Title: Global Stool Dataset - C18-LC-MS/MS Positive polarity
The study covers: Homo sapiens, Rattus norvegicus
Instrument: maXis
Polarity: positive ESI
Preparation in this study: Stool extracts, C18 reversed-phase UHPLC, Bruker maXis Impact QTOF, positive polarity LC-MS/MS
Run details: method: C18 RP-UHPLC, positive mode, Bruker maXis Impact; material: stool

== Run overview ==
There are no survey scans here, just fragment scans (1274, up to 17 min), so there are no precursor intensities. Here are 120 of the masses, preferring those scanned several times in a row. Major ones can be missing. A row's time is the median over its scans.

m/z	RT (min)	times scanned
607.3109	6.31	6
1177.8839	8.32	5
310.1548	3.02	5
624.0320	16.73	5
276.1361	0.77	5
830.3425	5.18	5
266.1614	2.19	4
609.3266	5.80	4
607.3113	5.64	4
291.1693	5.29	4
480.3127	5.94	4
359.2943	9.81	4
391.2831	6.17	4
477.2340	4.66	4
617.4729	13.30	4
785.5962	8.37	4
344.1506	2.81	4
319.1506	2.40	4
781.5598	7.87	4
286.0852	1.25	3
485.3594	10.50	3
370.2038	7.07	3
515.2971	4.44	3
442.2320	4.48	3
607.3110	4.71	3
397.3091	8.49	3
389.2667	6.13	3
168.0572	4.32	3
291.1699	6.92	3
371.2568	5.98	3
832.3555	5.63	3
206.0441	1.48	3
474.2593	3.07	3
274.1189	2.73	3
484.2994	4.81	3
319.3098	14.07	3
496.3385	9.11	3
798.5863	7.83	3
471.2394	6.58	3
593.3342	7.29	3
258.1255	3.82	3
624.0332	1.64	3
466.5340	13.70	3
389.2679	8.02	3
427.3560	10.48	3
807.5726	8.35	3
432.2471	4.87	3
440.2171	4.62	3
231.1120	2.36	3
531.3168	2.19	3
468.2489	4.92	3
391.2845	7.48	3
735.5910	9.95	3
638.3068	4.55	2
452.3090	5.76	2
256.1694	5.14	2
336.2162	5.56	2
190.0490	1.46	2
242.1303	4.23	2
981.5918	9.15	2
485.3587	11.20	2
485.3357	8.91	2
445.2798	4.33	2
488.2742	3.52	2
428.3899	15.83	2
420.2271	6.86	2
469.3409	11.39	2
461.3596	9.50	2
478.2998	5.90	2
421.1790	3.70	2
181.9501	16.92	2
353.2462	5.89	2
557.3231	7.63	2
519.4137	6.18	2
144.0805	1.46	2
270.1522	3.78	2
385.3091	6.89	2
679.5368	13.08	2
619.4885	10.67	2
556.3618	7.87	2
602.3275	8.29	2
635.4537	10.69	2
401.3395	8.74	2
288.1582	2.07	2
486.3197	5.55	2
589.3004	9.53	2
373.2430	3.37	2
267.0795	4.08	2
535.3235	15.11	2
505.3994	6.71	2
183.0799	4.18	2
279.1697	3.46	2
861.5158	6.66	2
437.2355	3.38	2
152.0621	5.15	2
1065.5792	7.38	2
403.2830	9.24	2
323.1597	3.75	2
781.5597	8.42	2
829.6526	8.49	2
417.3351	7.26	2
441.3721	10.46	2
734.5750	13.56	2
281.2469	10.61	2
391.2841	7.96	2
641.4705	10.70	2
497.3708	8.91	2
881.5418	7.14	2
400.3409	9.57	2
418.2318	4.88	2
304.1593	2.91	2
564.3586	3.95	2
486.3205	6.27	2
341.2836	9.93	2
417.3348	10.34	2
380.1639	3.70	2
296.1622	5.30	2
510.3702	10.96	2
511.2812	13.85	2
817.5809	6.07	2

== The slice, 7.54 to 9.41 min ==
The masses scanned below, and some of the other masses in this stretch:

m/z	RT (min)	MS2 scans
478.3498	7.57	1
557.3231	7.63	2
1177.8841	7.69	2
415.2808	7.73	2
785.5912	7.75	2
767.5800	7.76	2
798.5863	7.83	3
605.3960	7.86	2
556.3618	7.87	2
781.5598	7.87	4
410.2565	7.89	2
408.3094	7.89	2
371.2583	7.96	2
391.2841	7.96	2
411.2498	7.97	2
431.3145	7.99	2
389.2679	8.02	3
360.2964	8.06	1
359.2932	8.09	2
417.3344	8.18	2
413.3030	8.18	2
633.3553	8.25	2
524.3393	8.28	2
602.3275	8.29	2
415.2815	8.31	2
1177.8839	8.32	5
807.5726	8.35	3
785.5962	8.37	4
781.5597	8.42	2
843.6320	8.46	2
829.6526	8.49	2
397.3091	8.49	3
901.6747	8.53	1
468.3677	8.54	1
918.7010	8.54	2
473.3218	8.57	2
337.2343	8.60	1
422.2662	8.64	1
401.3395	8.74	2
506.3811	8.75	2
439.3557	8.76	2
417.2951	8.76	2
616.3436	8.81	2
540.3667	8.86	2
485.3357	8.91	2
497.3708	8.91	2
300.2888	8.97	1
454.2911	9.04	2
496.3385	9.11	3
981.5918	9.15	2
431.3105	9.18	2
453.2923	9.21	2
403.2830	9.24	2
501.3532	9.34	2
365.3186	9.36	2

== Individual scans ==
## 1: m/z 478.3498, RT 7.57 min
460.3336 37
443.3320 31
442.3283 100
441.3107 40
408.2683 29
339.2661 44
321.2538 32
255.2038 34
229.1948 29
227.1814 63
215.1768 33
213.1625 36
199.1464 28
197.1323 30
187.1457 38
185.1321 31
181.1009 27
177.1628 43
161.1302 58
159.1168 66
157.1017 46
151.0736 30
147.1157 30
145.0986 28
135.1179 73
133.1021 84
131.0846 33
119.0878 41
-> Best ion formula, uncertain: C28H48NO5+. A better scan would help confirm this.

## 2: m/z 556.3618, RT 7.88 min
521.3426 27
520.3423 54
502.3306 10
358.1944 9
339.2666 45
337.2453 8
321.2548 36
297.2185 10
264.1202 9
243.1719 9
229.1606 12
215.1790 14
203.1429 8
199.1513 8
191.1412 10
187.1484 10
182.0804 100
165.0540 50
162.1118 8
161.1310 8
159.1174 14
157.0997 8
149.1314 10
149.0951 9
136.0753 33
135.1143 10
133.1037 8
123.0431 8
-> C33H49NO6, [M+H]+: Tyr-DCA or an isomer (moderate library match). CC(CCC(=O)NC(Cc1ccc(O)cc1)C(=O)O)C1CCC2C3CCC4CC(O)CCC4(C)C3CC(O)C12C Could also be Tyr-CDCA (CC(CCC(=O)NC(Cc1ccc(O)cc1)C(=O)O)C1CCC2C3C(O)CC4CC(O)CCC4(C)C3CCC12C).
Annotated peaks: 123.0431 C7H7O2+; 136.0753 C8H10NO+; 149.1314 C11H17+; 161.1310 C12H17+; 165.0540 C9H9O3+; 182.0804 C9H12NO3+; 187.1484 C14H19+; 203.1429 C14H19O+; 215.1790 C16H23+; 243.1719 C17H23O+; 321.2548 C24H33+; 339.2666 C24H35O+; 520.3423 C33H46NO4+ (loss of 2 H2O)

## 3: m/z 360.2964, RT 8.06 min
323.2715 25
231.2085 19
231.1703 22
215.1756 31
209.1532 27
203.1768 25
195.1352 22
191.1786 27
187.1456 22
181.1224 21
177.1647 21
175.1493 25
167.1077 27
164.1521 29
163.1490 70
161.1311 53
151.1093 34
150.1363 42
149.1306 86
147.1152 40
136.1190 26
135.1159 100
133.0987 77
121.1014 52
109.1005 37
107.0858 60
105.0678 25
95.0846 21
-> Best ion formula, uncertain: C24H39O2+. The selected precursor is its M+1 isotope peak.

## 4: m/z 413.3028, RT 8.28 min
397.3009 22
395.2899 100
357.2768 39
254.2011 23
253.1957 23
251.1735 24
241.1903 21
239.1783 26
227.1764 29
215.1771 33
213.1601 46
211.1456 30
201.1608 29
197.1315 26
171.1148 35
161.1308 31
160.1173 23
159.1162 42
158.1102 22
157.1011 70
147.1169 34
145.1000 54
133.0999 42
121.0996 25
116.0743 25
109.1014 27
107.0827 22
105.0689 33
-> The ion is C27H41O3+.

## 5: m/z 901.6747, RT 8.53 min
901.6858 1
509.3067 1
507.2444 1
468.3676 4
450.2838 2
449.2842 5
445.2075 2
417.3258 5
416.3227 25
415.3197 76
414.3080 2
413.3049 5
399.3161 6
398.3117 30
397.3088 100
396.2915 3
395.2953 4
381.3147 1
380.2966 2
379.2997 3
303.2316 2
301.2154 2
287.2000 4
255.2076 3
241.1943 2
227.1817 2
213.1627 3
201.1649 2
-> The ion is C54H93O10+. Confidence 0.98. Likely class: Steroids and steroid derivatives.
Annotated peaks: 287.2000 C19H27O2+; 397.3088 C27H41O2+; 413.3049 C27H41O3+; 415.3197 C27H43O3+; 449.2842 C33H37O+

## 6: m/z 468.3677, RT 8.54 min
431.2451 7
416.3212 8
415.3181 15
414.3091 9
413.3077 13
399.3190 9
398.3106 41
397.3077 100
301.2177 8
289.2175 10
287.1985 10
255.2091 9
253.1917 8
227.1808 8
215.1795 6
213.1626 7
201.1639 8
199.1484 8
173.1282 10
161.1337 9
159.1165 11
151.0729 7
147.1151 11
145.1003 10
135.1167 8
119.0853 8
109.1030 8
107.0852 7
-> Tentatively trihydroxycholestanoic acid, CC(CCCC(C)C1CCC2C3C(O)CC4CC(O)CCC4(C)C3CC(O)C12C)C(=O)O or a related isomer (C27H46O5, [M+NH4]+). A better scan would help confirm this. Confidence 0.52.
Annotated peaks: 107.0852 C8H11+; 119.0853 C9H11+; 135.1167 C10H15+; 145.1003 C11H13+; 159.1165 C12H15+; 199.1484 C15H19+; 201.1639 C15H21+; 213.1626 C16H21+; 215.1795 C16H23+; 255.2091 C19H27+; 397.3077 C27H41O2+; 415.3181 C27H43O3+ (loss of 2 H2O + NH3)

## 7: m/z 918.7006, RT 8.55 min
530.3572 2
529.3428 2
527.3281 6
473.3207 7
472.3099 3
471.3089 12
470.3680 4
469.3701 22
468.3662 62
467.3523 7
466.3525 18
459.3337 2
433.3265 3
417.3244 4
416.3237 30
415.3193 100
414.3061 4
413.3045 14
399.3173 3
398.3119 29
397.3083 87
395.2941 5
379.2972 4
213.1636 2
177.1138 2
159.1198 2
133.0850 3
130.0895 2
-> Appears at about the same time as scan 6, and the two masses fit one molecule, C27H46O5, as [M+NH4]+ there and [2M+NH4]+ here. Tentatively trihydroxycholestanoic acid, CC(CCCC(C)C1CCC2C3C(O)CC4CC(O)CCC4(C)C3CC(O)C12C)C(=O)O or a related isomer (C27H46O5, [2M+NH4]+). Confidence 0.51. Likely class: Steroids and steroid derivatives. Another ion of the same compound would help confirm this.
Annotated peaks: 379.2972 C27H39O+; 395.2941 C27H39O2+; 397.3083 C27H41O2+; 413.3045 C27H41O3+; 415.3193 C27H43O3+; 466.3525 C27H48NO5+; 468.3662 C27H50NO5+; 471.3089 C29H43O5+; 473.3207 C36H41+

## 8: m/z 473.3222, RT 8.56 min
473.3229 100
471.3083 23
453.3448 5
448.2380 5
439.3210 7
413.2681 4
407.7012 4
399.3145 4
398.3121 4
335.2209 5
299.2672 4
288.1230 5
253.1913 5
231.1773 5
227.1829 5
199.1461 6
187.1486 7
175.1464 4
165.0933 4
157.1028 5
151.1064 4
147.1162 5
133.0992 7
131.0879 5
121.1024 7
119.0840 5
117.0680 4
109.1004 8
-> Comes out with scan 6, and together they fit one molecule, C27H46O5, as [M+NH4]+ there and [M+Na]+ here. So this ion is probably C27H46NaO5+.

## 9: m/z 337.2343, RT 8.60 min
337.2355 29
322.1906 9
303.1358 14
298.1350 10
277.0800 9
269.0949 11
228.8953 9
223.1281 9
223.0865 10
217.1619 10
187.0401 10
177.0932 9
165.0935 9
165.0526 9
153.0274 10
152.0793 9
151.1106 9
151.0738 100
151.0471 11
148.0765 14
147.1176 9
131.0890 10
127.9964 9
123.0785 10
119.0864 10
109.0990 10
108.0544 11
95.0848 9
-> The ion is C18H34NaO4+. Another ion of the same compound would help confirm this. Confidence 0.91.
Annotated peaks: 95.0848 C7H11+; 123.0785 C6H12NaO+; 151.0738 C9H11O2+; 151.1106 C10H15O+; 165.0526 C7H10NaO3+; 337.2355 C18H34NaO4+ (precursor)

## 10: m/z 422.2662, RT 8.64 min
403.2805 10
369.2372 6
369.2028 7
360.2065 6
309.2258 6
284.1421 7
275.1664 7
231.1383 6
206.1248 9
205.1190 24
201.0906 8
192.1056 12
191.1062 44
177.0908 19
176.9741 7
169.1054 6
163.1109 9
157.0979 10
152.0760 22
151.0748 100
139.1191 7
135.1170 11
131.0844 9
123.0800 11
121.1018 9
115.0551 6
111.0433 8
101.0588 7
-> Small ions: 135.1170 C10H15+, 131.0844 C10H11+.

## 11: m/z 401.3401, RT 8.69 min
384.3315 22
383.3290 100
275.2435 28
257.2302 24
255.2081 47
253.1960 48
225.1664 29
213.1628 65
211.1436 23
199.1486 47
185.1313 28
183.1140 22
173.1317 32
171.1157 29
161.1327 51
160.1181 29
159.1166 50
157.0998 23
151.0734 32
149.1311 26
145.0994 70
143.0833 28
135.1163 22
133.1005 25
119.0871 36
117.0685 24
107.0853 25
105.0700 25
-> Tentatively 5beta-cholestane-3alpha,7alpha,12alpha,26-tetrol, CC(CO)CCCC(C)C1CCC2C3C(O)CC4CC(O)CCC4(C)C3CC(O)C12C or a related isomer (C27H48O4, [M+H-2H2O]+). Confidence 0.57. Likely class: Steroids and steroid derivatives.
Candidates for C27H48O4 [M+H-2H2O]+, with the chance of each: 5beta-cholestane-3alpha,7alpha,12alpha,26-tetrol, CC(CO)CCCC(C)C1CCC2C3C(O)CC4CC(O)CCC4(C)C3CC(O)C12C (0.10); something else (0.90)
Annotated peaks: 105.0700 C8H9+; 107.0853 C8H11+; 117.0685 C9H9+; 133.1005 C10H13+; 135.1163 C10H15+; 149.1311 C11H17+; 157.0998 C12H13+; 159.1166 C12H15+; 161.1327 C12H17+; 171.1157 C13H15+; 173.1317 C13H17+; 185.1313 C14H17+; 199.1486 C15H19+; 213.1628 C16H21+; 255.2081 C19H27+; 383.3290 C27H43O+ (loss of H2O)

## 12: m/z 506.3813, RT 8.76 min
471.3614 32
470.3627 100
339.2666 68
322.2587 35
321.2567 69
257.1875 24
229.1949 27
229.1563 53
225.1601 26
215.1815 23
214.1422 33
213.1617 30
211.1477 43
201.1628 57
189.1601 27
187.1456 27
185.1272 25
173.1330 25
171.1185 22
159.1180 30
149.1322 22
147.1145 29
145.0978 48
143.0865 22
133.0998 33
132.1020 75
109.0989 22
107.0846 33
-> Likely leucinodeoxycholic acid, CC(C)CC(NC(=O)CCC(C)C1CCC2C3CCC4CC(O)CCC4(C)C3CC(O)C12C)C(=O)O or a close isomer (C30H51NO5, [M+H]+). Confidence 0.72.
Annotated peaks: 107.0846 C8H11+; 132.1020 C6H14NO2+; 133.0998 C10H13+; 149.1322 C11H17+; 201.1628 C15H21+; 211.1477 C16H19+; 213.1617 C16H21+; 214.1422 C11H20NO3+; 229.1563 C16H21O+; 229.1949 C17H25+; 257.1875 C18H25O+; 322.2587 C16H36NO5+; 470.3627 C30H48NO3+ (loss of 2 H2O)

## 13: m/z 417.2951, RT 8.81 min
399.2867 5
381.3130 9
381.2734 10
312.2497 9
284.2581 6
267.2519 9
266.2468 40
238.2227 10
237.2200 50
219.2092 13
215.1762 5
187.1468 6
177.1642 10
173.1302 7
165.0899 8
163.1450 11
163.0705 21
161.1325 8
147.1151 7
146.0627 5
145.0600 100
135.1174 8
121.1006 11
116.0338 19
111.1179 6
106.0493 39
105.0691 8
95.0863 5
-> C21H41N2O6+; most likely C21H40N2O6 as [M+H]+. No structure assigned. Confidence 0.94.
Candidates for C21H40N2O6 [M+H]+, with the chance of each: CCCCCCCCCCCCCC(O)CC(=O)NCC(=O)NC(CO)C(=O)O (in silico) (0.18); CC(C)CCCCCCCCCCC(O)CC(=O)NCC(=O)NC(CO)C(=O)O (in silico) (0.04); something else (0.78)
Annotated peaks: 105.0691 C8H9+; 106.0493 C3H8NO3+; 116.0338 C4H6NO3+; 121.1006 C9H13+; 145.0600 C5H9N2O3+; 161.1325 C12H17+; 163.0705 C5H11N2O4+; 165.0899 C10H13O2+; 177.1642 C13H21+; 187.1468 C14H19+; 219.2092 C16H27+; 237.2200 C16H29O+; 266.2468 C17H32NO+; 284.2581 C17H34NO2+; 381.2734 C21H37N2O4+ (loss of 2 H2O)

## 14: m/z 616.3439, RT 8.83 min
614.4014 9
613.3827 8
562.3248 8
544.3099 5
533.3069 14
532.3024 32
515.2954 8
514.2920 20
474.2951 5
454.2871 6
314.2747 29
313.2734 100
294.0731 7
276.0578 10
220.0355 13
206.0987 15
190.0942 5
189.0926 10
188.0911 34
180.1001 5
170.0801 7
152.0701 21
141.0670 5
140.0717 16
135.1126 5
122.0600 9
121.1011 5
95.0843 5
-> C27H55NO12P+; most likely C27H54NO12P as [M+H]+. No structure assigned. Confidence 0.87.
Candidates for C27H54NO12P [M+H]+, with the chance of each: CCCCCCCCCCCCCCCC(=O)OCC(O)COP(=O)(O)OCCNCC1(O)OCC(O)C(O)C1O (0.41); CCCCCCCCCCCCCCCC(=O)OC(CO)COP(=O)(O)OCCNCC1(O)OCC(O)C(O)C1O (0.13); something else (0.46)
Annotated peaks: 95.0843 C7H11+; 121.1011 C9H13+; 122.0600 C7H8NO+; 141.0670 C4H14O3P+; 152.0701 C8H10NO2+; 170.0801 C8H12NO3+; 180.1001 C10H14NO2+; 188.0911 C8H14NO4+; 220.0355 C7H11NO5P+; 313.2734 C19H37O3+; 474.2951 C24H45NO6P+; 514.2920 C26H45NO7P+; 532.3024 C26H47NO8P+

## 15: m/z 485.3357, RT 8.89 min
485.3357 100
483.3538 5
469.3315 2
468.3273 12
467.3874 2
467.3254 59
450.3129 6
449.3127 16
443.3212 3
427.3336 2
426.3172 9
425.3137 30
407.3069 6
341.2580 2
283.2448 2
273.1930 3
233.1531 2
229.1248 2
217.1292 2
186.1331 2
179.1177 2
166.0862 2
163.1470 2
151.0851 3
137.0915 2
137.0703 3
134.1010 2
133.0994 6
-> C29H45N2O4+; most likely C29H44N2O4 as [M+H]+. No structure assigned. Confidence 0.90. Likely class: Steroids and steroid derivatives.
Candidates for C29H44N2O4 [M+H]+, with the chance of each: CC(CCC(=O)Nc1ncccc1O)C1CCC2C3CCC4CC(O)CCC4(C)C3CC(O)C12C (in silico) (0.07); CC(CCC(=O)Nc1ncccc1O)C1CCC2C3C(O)CC4CC(O)CCC4(C)C3CCC12C (in silico) (0.05); CC(CCC(=O)Nc1ncccc1O)C1CCC2C3CC(O)C4CC(O)CCC4(C)C3CCC12C (in silico) (0.03); something else (0.85)
Annotated peaks: 137.0703 C7H9N2O+; 151.0851 C8H11N2O+; 233.1531 C15H21O2+; 425.3137 C27H41N2O2+ (loss of C2H4O2); 449.3127 C29H41N2O2+ (loss of 2 H2O); 467.3254 C29H43N2O3+ (loss of H2O); 485.3357 C29H45N2O4+ (precursor)

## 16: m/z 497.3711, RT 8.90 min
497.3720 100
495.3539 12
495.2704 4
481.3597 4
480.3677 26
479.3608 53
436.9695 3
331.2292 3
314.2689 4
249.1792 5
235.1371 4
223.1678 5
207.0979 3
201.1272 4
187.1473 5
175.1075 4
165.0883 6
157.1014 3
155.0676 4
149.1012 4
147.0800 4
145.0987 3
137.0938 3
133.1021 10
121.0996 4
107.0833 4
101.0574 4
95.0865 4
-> Losses from the precursor: H2O to 479.3608. Small ions: 157.1014 C12H13+.

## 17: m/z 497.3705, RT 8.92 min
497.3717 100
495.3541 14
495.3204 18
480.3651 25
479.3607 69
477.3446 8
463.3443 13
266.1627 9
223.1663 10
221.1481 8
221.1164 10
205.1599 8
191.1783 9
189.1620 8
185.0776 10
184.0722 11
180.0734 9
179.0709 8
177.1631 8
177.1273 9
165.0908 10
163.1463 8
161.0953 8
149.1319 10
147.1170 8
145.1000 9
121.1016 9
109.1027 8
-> Losses from the precursor: H2O to 479.3607. Small ions: 149.1319 C11H17+, 147.1170 C11H15+, 145.1000 C11H13+, 121.1016 C9H13+. Formula candidates: C24H54N2O6P+, score 0.34.

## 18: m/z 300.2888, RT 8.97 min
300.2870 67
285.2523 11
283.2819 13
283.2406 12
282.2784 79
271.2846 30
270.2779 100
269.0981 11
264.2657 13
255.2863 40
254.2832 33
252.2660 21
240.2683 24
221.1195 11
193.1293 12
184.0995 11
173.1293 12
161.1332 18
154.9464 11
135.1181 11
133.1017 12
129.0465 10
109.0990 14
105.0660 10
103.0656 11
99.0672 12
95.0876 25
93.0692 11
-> The ion is C18H38NO2+. Confidence 1.00.
Annotated peaks: 93.0692 C7H9+; 133.1017 C10H13+; 240.2683 C16H34N+ (loss of C2H4O2); 252.2660 C17H34N+ (loss of CH4O2); 254.2832 C17H36N+ (loss of CH2O2); 270.2779 C17H36NO+ (loss of CH2O); 282.2784 C18H36NO+ (loss of H2O); 300.2870 C18H38NO2+ (precursor)

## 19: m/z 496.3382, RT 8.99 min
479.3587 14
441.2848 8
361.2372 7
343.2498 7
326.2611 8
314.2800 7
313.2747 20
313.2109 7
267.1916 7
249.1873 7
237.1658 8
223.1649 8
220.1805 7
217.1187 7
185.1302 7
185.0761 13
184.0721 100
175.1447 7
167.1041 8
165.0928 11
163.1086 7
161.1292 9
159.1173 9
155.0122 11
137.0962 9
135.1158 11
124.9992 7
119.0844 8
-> The ion is C24H51NO7P+. Confidence 0.91.
Annotated peaks: 119.0844 C9H11+; 124.9992 C2H6O4P+; 135.1158 C10H15+; 137.0962 C9H13O+; 184.0721 C5H15NO4P+; 313.2109 C14H34O5P+; 313.2747 C22H35N+•

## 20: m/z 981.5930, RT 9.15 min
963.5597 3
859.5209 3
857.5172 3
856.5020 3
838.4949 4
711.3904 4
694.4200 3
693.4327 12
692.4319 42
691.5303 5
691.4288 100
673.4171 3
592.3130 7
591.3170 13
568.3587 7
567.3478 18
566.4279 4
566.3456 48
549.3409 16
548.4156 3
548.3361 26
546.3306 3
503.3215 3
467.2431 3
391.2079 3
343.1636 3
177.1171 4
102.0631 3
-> Best ion formula, uncertain: C60H82N2NaO8+. Another ion of the same compound would help confirm this. Confidence 0.64.
Annotated peaks: 548.3361 C34H46NO5+

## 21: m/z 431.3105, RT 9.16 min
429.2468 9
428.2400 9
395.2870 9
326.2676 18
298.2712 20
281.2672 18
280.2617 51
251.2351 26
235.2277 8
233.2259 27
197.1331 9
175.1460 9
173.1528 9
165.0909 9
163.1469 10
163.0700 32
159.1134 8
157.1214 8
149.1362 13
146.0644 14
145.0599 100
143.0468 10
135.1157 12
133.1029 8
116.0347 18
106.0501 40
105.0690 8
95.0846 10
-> Tentatively N-3-hydroxy-13-methyl-hexadecanoyl glycyl-serine, CC(C)CCCCCCCCCCCC(O)CC(=O)NCC(=O)NC(CO)C(=O)O or a related isomer (C22H42N2O6, [M+H]+). Confidence 0.61.
Annotated peaks: 95.0846 C7H11+; 105.0690 C8H9+; 106.0501 C3H8NO3+; 116.0347 C4H6NO3+; 135.1157 C10H15+; 145.0599 C5H9N2O3+; 157.1214 C9H17O2+; 163.0700 C5H11N2O4+; 163.1469 C12H19+; 165.0909 C10H13O2+; 173.1528 C10H21O2+; 233.2259 C17H29+; 251.2351 C17H31O+; 280.2617 C18H34NO+; 298.2712 C18H36NO2+; 326.2676 C19H36NO3+; 395.2870 C22H39N2O4+ (loss of 2 H2O)

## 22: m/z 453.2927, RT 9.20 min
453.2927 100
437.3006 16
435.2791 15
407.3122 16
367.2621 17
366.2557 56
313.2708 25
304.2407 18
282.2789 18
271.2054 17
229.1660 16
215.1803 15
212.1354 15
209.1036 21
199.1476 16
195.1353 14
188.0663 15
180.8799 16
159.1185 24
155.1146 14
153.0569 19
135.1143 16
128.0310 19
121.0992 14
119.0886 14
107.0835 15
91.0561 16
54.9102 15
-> Elutes with scan 21, and the two masses fit one molecule, C22H42N2O6, as [M+H]+ there and [M+Na]+ here. That would make the ion C22H42N2NaO6+.

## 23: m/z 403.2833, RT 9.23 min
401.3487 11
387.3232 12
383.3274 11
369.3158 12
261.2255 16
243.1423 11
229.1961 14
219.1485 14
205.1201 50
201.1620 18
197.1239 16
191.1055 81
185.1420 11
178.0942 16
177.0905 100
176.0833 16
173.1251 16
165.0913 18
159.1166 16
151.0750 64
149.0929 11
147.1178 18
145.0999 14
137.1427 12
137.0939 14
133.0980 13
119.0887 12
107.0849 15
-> The ion is C25H39O4+. A better scan would help confirm this. Confidence 0.92.
Annotated peaks: 107.0849 C8H11+; 145.0999 C11H13+; 151.0750 C9H11O2+; 159.1166 C12H15+; 165.0913 C10H13O2+; 176.0833 C11H12O2+•; 177.0905 C11H13O2+; 191.1055 C12H15O2+; 201.1620 C15H21+

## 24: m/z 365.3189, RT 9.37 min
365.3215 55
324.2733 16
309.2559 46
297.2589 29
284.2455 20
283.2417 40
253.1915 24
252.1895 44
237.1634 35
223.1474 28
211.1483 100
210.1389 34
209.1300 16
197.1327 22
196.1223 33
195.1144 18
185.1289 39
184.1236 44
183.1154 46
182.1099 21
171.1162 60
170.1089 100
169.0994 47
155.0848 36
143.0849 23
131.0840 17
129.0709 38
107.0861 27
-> Best ion formula, uncertain: C27H41+. Confidence 0.75.
Candidates, with the chance of each: Cc1cc2c(c3c1C(C(C)CCCC(C)C)CC3)CCC1CC(O)CCC21C as [M+H-H2O]+ (0.09); Cc1c2c(cc3c1CCC1(C)C3CCC1C(C)CCCC(C)C)C=CCC2 as [M+H]+ (0.05); something else (0.86)
Annotated peaks: 107.0861 C8H11+; 131.0840 C10H11+; 143.0849 C11H11+; 155.0848 C12H11+; 169.0994 C13H13+; 170.1089 C13H14+•; 171.1162 C13H15+; 183.1154 C14H15+; 184.1236 C14H16+•; 197.1327 C15H17+; 210.1389 C16H18+•; 211.1483 C16H19+; 223.1474 C17H19+; 237.1634 C18H21+; 283.2417 C21H31+ (loss of C6H10); 309.2559 C23H33+ (loss of C4H8); 365.3215 C27H41+ (precursor)

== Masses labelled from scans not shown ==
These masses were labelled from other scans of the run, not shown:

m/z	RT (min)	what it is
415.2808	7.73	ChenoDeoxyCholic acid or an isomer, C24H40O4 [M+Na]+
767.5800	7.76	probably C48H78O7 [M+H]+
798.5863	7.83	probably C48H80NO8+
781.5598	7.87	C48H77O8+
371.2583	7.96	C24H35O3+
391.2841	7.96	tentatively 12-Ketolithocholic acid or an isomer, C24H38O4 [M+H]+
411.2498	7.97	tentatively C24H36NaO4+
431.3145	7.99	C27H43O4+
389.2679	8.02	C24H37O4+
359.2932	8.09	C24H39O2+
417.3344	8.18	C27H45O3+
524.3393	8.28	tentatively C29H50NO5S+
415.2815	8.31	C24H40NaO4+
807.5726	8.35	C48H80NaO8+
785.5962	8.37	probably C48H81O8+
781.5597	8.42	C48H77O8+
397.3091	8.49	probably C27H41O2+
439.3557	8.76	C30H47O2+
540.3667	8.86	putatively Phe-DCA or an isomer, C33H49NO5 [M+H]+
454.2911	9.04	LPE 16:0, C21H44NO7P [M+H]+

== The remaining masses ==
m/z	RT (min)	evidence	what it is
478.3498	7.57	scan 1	tentatively C28H48NO5+
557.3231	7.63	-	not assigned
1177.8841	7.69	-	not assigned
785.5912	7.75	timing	probably [2M+H]+ of the molecule that gives 415.2808 (ChenoDeoxyCholic acid or an isomer)
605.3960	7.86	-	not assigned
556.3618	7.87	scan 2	tentatively Tyr-DCA or an isomer, C33H49NO6 [M+H]+
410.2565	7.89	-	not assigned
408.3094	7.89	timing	probably [M+NH4]+ of the molecule that gives 391.2841 (tentatively 12-Ketolithocholic acid or an isomer)
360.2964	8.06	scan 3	perhaps an isotope peak of C24H39O2+
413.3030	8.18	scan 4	probably C27H41O3+
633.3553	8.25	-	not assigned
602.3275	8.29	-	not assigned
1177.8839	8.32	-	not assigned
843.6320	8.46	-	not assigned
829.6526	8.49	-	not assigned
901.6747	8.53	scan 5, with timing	probably [2M+H]+ of the molecule that gives 468.3677 (tentatively trihydroxycholestanoic acid or an isomer)
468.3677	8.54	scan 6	tentatively trihydroxycholestanoic acid or an isomer, C27H46O5 [M+NH4]+
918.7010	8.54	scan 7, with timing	probably [2M+NH4]+ of the molecule that gives 468.3677 (tentatively trihydroxycholestanoic acid or an isomer)
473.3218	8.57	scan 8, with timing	probably [M+Na]+ of the molecule that gives 468.3677 (tentatively trihydroxycholestanoic acid or an isomer)
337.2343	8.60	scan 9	probably C18H34NaO4+
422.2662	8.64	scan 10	not assigned
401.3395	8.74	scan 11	tentatively 5beta-cholestane-3alpha,7alpha,12alpha,26-tetrol or an isomer, C27H48O4 [M+H-2H2O]+
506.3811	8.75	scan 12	likely leucinodeoxycholic acid or an isomer, C30H51NO5 [M+H]+
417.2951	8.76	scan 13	probably C21H40N2O6 [M+H]+
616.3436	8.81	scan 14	probably C27H54NO12P [M+H]+
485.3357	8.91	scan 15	probably C29H44N2O4 [M+H]+
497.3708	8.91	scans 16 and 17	not assigned
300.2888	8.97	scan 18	C18H38NO2+
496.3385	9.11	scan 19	C24H51NO7P+
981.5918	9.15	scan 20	tentatively C60H82N2NaO8+
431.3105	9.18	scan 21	tentatively N-3-hydroxy-13-methyl-hexadecanoyl glycyl-serine or an isomer, C22H42N2O6 [M+H]+
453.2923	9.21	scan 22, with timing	probably [M+Na]+ of the molecule that gives 431.3105 (C22H42N2O6)
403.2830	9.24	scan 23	probably C25H39O4+
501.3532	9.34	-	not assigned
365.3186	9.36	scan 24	tentatively C27H41+

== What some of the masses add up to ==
- At 7.73 min, 2 masses probably come from one molecule, ChenoDeoxyCholic acid or an isomer (C24H40O4): 415.2808 [M+Na]+ and 785.5912 [2M+H]+.
- At 7.96 min, 2 masses probably come from one molecule, tentatively 12-Ketolithocholic acid or an isomer (C24H38O4): 391.2841 [M+H]+ and 408.3094 [M+NH4]+.
- At 8.54 min, 4 masses probably come from one molecule, tentatively trihydroxycholestanoic acid or an isomer (C27H46O5): 468.3677 [M+NH4]+, 473.3218 [M+Na]+, 901.6747 [2M+H]+ and 918.7010 [2M+NH4]+.
- At 9.18 min, 2 masses probably come from one molecule, tentatively N-3-hydroxy-13-methyl-hexadecanoyl glycyl-serine or an isomer (C22H42N2O6): 431.3105 [M+H]+ and 453.2923 [M+Na]+.